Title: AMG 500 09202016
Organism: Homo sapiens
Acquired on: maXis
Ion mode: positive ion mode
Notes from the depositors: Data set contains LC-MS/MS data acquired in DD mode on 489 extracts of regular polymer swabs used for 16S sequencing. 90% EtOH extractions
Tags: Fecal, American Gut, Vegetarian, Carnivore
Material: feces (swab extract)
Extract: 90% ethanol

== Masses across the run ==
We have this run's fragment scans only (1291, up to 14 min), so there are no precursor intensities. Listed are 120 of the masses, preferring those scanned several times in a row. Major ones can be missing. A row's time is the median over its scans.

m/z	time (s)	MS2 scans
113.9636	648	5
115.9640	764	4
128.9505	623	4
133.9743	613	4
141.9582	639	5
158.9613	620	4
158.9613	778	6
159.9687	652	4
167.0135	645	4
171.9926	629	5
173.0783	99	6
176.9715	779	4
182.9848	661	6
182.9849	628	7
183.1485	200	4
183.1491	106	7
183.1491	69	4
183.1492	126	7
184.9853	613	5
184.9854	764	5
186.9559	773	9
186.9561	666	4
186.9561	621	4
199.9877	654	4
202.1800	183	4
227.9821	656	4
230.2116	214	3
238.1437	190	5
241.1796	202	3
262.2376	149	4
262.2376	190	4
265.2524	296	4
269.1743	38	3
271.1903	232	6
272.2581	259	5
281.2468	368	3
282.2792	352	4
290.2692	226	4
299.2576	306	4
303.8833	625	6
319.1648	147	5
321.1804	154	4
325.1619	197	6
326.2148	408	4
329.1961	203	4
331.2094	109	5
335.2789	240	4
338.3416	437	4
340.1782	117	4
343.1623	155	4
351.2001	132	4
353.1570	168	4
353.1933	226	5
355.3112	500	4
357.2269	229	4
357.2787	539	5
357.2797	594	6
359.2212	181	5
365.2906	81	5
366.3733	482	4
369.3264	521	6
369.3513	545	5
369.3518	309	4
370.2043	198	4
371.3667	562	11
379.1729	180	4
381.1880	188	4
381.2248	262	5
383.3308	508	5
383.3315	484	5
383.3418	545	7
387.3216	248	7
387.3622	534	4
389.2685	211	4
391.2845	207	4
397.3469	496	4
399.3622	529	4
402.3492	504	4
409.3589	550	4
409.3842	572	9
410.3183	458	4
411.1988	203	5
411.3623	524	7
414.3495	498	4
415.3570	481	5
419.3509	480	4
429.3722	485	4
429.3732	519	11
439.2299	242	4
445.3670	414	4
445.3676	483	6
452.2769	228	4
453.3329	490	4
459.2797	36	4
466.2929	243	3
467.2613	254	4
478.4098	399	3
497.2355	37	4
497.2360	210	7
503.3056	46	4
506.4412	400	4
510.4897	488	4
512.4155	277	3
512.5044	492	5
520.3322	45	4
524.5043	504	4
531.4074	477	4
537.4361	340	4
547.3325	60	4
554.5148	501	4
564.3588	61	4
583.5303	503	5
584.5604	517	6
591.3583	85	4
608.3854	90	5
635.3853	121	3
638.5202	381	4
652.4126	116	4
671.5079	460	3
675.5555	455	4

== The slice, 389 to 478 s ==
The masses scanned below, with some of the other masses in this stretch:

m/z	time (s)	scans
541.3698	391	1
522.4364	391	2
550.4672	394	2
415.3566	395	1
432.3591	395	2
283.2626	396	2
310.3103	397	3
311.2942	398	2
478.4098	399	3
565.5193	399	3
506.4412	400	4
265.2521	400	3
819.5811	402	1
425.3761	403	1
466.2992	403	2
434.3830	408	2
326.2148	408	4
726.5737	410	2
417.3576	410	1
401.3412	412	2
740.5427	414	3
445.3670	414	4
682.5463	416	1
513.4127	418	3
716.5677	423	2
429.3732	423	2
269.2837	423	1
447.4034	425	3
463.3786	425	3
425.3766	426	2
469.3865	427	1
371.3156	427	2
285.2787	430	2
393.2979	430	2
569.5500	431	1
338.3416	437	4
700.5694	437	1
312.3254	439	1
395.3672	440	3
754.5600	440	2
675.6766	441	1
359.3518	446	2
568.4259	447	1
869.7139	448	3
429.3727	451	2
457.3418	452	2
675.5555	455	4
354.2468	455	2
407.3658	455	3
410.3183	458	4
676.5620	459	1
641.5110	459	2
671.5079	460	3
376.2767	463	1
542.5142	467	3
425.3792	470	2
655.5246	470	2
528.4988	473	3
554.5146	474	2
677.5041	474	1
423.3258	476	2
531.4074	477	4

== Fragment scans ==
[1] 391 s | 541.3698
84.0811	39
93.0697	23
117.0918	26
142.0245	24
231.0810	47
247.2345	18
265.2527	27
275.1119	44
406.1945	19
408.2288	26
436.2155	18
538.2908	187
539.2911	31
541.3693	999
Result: Low-mass fragments fit 117.0918 C6H13O2+, 93.0697 C7H9+, 84.0811 C5H10N+.

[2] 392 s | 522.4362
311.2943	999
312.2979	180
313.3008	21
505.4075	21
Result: Composition C28H60NO7+; not identified further. Some main peaks are unassigned, so the spectrum may be mixed.

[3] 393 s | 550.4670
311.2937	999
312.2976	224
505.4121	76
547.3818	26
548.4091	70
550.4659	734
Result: Composition C30H64NO7+; not identified further. Some main peaks are unassigned, so the spectrum may be mixed.

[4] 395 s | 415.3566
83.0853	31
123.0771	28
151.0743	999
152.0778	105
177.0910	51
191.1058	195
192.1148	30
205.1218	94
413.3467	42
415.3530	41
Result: Tentative composition C28H47O2+. A better scan would help confirm this.

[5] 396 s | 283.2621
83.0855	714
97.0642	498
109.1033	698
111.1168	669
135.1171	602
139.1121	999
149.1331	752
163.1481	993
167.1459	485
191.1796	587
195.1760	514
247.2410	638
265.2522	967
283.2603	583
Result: Mass differences fit H2O to 265.2522, 2 H2O to 247.2410. Tentative formulas, best first: C18H35O2+, score 0.86. Top candidate: [M+H]+ of C18H34O2. Under C18H35O2+: peaks explained: 265.2522 C18H33O+, 247.2410 C18H31+, 149.1331 C11H17+, 139.1121 C9H15O+, 135.1171 C10H15+, 111.1168 C8H15+, 97.0642 C6H9O+, 83.0855 C6H11+.

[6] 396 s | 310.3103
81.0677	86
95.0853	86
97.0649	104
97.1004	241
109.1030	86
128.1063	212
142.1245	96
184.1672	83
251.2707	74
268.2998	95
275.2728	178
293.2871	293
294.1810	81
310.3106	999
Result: Composition C20H40NO+; not identified further.

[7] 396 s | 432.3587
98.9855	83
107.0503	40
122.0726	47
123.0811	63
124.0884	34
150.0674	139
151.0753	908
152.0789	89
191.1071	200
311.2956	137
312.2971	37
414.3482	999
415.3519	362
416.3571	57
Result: Mass differences fit H2O to 414.3482. Low-mass fragments fit 123.0811 C8H11O+.

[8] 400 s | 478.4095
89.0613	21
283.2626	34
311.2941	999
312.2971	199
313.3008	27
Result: Composition C26H56NO6+; not identified further. Some main peaks are unassigned, so the spectrum may be mixed.

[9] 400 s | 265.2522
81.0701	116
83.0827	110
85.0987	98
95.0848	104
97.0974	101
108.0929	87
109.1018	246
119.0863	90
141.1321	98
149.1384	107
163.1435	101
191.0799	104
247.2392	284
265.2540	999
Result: Composition C18H33O+; not identified further.

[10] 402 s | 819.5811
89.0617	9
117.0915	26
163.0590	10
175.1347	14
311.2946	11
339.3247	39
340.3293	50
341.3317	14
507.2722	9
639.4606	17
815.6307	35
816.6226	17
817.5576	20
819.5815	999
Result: Tentative composition C42H84NaO13+. This ion alone may not settle the call.

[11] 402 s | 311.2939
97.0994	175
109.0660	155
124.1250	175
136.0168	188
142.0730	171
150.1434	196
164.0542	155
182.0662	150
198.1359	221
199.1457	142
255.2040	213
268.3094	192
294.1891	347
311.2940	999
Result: Tentative composition C20H39O2+.

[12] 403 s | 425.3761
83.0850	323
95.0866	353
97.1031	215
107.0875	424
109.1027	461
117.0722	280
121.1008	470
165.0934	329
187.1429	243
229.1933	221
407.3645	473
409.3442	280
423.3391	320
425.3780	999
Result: Tentative composition C30H49O+. Some main peaks are unassigned, so the spectrum may be mixed.

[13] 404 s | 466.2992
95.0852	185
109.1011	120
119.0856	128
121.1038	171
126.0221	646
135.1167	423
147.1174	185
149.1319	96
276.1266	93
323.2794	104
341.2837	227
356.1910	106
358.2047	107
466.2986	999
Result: Composition C26H44NO4S+; not identified further. Likely class: Steroids and steroid derivatives.
Assigned peaks: 95.0852 C7H11+; 109.1011 C8H13+; 119.0856 C9H11+; 126.0221 C2H8NO3S+; 135.1167 C10H15+; 147.1174 C11H15+; 149.1319 C11H17+; 276.1266 C12H22NO4S+; 341.2837 C24H37O+; 358.2047 C18H32NO4S+; 466.2986 precursor

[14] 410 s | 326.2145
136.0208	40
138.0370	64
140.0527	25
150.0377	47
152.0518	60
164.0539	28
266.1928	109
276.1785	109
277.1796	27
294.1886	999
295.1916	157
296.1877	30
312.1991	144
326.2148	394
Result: Likely formula C18H31NO2S ([M+H]+, ion C18H32NO2S+).
Chance of each structure for C18H31NO2S [M+H]+: CCCCCCCCCCCCCc1scnc1C(=O)OC (in silico), p=17%; not listed, p=83%
Assigned peaks: 138.0370 C7H8NS+; 150.0377 C8H8NS+; 266.1928 C16H28NS+; 276.1785 C17H26NS+; 294.1886 C17H28NOS+; 312.1991 C17H30NO2S+; 326.2148 precursor

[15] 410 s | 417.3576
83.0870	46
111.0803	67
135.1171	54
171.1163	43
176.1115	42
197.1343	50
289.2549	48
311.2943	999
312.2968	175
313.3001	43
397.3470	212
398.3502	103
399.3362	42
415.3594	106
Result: Likely formula C24H48O5 ([M+H]+, ion C24H49O5+). Likely class: Fatty Acyls.
Chance of each structure for C24H48O5 [M+H]+: 2-[2-(2-hydroxyethoxy)ethoxy]ethyl octadecanoate, CCCCCCCCCCCCCCCCCC(=O)OCCOCCOCCO, p=49%; 2-[2-(2-hydroxyethoxy)ethoxy]ethyl 16-methylheptadecanoate, CC(C)CCCCCCCCCCCCCCC(=O)OCCOCCOCCO, p=20%; not listed, p=31%
Assigned peaks: 111.0803 C7H11O+; 135.1171 C10H15+; 171.1163 C13H15+; 311.2943 C20H39O2+

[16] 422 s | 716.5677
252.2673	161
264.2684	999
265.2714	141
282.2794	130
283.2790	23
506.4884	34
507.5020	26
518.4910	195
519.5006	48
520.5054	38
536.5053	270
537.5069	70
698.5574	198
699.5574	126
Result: Likely formula C40H77NO9 ([M+H]+, ion C40H78NO9+). Likely class: Sphingolipids.
Assigned peaks: 264.2684 C18H34N+; 282.2794 C18H36NO+; 518.4910 C34H64NO2+; 536.5053 C34H66NO3+; 698.5574 C40H76NO8+

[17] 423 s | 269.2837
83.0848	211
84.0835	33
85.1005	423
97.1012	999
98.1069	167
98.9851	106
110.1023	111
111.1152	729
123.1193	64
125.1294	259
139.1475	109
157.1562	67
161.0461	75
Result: Low-mass fragments fit 139.1475 C10H19+, 97.1012 C7H13+, 85.1005 C6H13+, 83.0848 C6H11+.

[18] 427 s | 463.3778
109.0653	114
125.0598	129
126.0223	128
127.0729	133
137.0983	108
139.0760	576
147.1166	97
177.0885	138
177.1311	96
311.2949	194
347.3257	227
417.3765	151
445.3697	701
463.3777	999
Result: Composition C29H51O4+; not identified further.
Chance of each structure for C29H50O4 [M+H]+: Alpha-Tocospiro A, CC(=O)C1(O)C(C)=C(C)C(=O)C12CCC(C)(CCCC(C)CCCC(C)CCCC(C)C)O2, p=19%; CC1=C(C)C(=O)C2(C)OC(C)(CCCC(C)CCCC(C)CCCC(C)C)CCC2(O)C1=O, p=3%; not listed, p=78%
Assigned peaks: 109.0653 C7H9O+; 125.0598 C7H9O2+; 139.0760 C8H11O2+; 147.1166 C11H15+; 311.2949 C20H39O2+; 445.3697 C29H49O3+; 463.3777 precursor

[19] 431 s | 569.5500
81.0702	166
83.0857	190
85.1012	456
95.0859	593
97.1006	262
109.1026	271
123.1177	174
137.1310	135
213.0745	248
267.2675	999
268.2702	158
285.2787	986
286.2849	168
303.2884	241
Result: Composition C36H73O4+; not identified further.
Assigned peaks: 81.0702 C6H9+; 83.0857 C6H11+; 85.1012 C6H13+; 95.0859 C7H11+; 97.1006 C7H13+; 123.1177 C9H15+; 267.2675 C18H35O+; 285.2787 C18H37O2+; 303.2884 C18H39O3+

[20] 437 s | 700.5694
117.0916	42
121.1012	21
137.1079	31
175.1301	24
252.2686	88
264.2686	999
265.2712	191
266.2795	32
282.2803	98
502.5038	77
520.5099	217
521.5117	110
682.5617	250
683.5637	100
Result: HexCer 18:1;O2/16:0, C40H77NO8, [M+H]+; hexosylceramide by its class-specific fragments. Double-bond positions are not determined.
Assigned peaks: 117.0916 C6H13O2+; 252.2686 C17H34N+; 264.2686 C18H34N+; 282.2803 C18H36NO+; 520.5099 C34H66NO2+; 682.5617 C40H76NO7+

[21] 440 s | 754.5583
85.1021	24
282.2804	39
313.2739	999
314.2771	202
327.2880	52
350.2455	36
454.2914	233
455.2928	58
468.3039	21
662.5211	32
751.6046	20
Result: Tentative composition C39H81NO10P+.
Assigned peaks: 313.2739 C19H37O3+; 327.2880 C20H39O3+; 454.2914 C21H45NO7P+

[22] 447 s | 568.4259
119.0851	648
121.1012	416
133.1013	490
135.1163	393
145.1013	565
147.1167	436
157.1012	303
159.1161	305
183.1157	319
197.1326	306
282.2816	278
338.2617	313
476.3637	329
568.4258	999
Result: Low-mass fragments fit 157.1012 C12H13+, 147.1167 C11H15+, 145.1013 C11H13+, 135.1163 C10H15+, 133.1013 C10H13+, 121.1012 C9H13+, 119.0851 C9H11+.

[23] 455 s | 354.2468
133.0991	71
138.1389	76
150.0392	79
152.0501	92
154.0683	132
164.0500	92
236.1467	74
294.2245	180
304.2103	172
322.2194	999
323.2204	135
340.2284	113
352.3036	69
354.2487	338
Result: Low-mass fragments fit 152.0501 C11H6N+. Tentative formulas, best first: C20H36NO2S+, score 0.12.

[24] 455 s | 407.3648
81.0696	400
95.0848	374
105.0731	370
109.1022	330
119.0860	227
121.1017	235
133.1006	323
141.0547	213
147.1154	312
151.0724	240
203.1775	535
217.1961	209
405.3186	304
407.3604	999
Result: Low-mass fragments fit 141.0547 C7H9O3+, 133.1006 C10H13+, 121.1017 C9H13+, 119.0860 C9H11+, 95.0848 C7H11+, 81.0696 C6H9+.

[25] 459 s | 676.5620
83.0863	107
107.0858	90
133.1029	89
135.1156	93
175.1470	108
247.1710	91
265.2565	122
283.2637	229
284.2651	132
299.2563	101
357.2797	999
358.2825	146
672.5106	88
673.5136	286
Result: Low-mass fragments fit 107.0858 C8H11+.

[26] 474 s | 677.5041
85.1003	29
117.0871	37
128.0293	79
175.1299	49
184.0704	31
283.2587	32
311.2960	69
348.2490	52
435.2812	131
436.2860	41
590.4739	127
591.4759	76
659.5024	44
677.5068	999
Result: Tentative composition C37H70N2NaO7+. This ion alone may not settle the call.

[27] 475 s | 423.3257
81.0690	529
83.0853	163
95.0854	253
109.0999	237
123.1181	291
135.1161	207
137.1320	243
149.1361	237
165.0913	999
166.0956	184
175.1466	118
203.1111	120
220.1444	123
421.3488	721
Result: Composition C29H43O2+; not identified further. Likely class: Prenol lipids.
Assigned peaks: 81.0690 C6H9+; 83.0853 C6H11+; 95.0854 C7H11+; 135.1161 C10H15+; 137.1320 C10H17+; 165.0913 C10H13O2+

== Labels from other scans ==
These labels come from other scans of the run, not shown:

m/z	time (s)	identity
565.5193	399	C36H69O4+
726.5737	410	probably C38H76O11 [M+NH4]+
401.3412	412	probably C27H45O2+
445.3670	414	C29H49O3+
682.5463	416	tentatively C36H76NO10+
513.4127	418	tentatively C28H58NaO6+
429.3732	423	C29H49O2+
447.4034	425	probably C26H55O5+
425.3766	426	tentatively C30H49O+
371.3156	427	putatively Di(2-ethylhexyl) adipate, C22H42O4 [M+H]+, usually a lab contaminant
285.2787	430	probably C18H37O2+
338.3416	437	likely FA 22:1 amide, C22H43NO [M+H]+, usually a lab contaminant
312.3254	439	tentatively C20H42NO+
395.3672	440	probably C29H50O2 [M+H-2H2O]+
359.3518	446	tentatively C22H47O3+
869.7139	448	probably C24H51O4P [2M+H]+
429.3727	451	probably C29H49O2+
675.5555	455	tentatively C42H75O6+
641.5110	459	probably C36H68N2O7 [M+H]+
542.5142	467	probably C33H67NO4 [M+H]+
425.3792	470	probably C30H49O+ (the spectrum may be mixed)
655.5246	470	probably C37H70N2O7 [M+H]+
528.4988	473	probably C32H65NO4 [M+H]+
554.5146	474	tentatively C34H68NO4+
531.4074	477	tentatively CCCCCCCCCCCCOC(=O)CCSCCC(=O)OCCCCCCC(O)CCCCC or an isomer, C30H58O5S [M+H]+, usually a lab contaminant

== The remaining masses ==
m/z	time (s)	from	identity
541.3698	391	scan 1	no label
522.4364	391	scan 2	probably C28H60NO7+ (the spectrum may be mixed)
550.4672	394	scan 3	probably C30H64NO7+ (the spectrum may be mixed), in a PEG-type series, so probably a contaminant
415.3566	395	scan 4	tentatively C28H47O2+
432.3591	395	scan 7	no label
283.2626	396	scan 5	no label
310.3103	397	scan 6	probably C20H40NO+
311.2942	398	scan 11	tentatively C20H39O2+
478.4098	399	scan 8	probably C26H56NO6+ (the spectrum may be mixed)
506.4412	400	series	likely an ethoxylated polymer, in a series with steps of C2H4O
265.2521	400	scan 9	probably C18H33O+
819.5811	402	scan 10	tentatively C42H84NaO13+
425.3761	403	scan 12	tentatively C30H49O+ (the spectrum may be mixed)
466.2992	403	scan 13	C26H44NO4S+
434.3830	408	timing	probably [M+NH4]+ of the molecule that gives 417.3576 (C24H48O5)
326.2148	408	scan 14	probably C18H31NO2S [M+H]+
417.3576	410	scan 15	probably C24H48O5 [M+H]+
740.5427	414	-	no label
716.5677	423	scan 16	probably C40H77NO9 [M+H]+
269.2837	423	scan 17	no label
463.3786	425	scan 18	C29H51O4+
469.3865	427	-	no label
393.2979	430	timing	probably [M+Na]+ of the molecule that gives 371.3156 (putatively Di(2-ethylhexyl) adipate), usually a lab contaminant
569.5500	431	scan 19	C36H73O4+
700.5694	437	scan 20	HexCer 18:1;O2/16:0, C40H77NO8 [M+H]+
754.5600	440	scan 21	tentatively C39H81NO10P+
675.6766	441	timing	probably [2M+H]+ of the molecule that gives 338.3416 (likely FA 22:1 amide), usually a lab contaminant
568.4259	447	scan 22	no label
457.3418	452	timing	probably [M+Na]+ of the molecule that gives 869.7139 (C24H51O4P)
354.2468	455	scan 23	no label
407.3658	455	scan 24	no label
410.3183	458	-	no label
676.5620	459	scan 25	no label
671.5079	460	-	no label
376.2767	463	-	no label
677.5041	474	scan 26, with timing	probably [M+Na]+ of the molecule that gives 655.5246 (C37H70N2O7)
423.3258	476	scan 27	C29H43O2+

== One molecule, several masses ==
- At 410 s, 2 masses probably come from one molecule, C24H48O5: 417.3576 [M+H]+ and 434.3830 [M+NH4]+.
- At 427 s, 2 masses probably come from one molecule, putatively Di(2-ethylhexyl) adipate (C22H42O4), usually a lab contaminant: 371.3156 [M+H]+ and 393.2979 [M+Na]+.
- At 437 s, 2 masses probably come from one molecule, likely FA 22:1 amide (C22H43NO), usually a lab contaminant: 338.3416 [M+H]+ and 675.6766 [2M+H]+.
- At 448 s, 2 masses probably come from one molecule, C24H51O4P: 869.7139 [2M+H]+ and 457.3418 [M+Na]+.
- At 470 s, 2 masses probably come from one molecule, C37H70N2O7: 655.5246 [M+H]+ and 677.5041 [M+Na]+.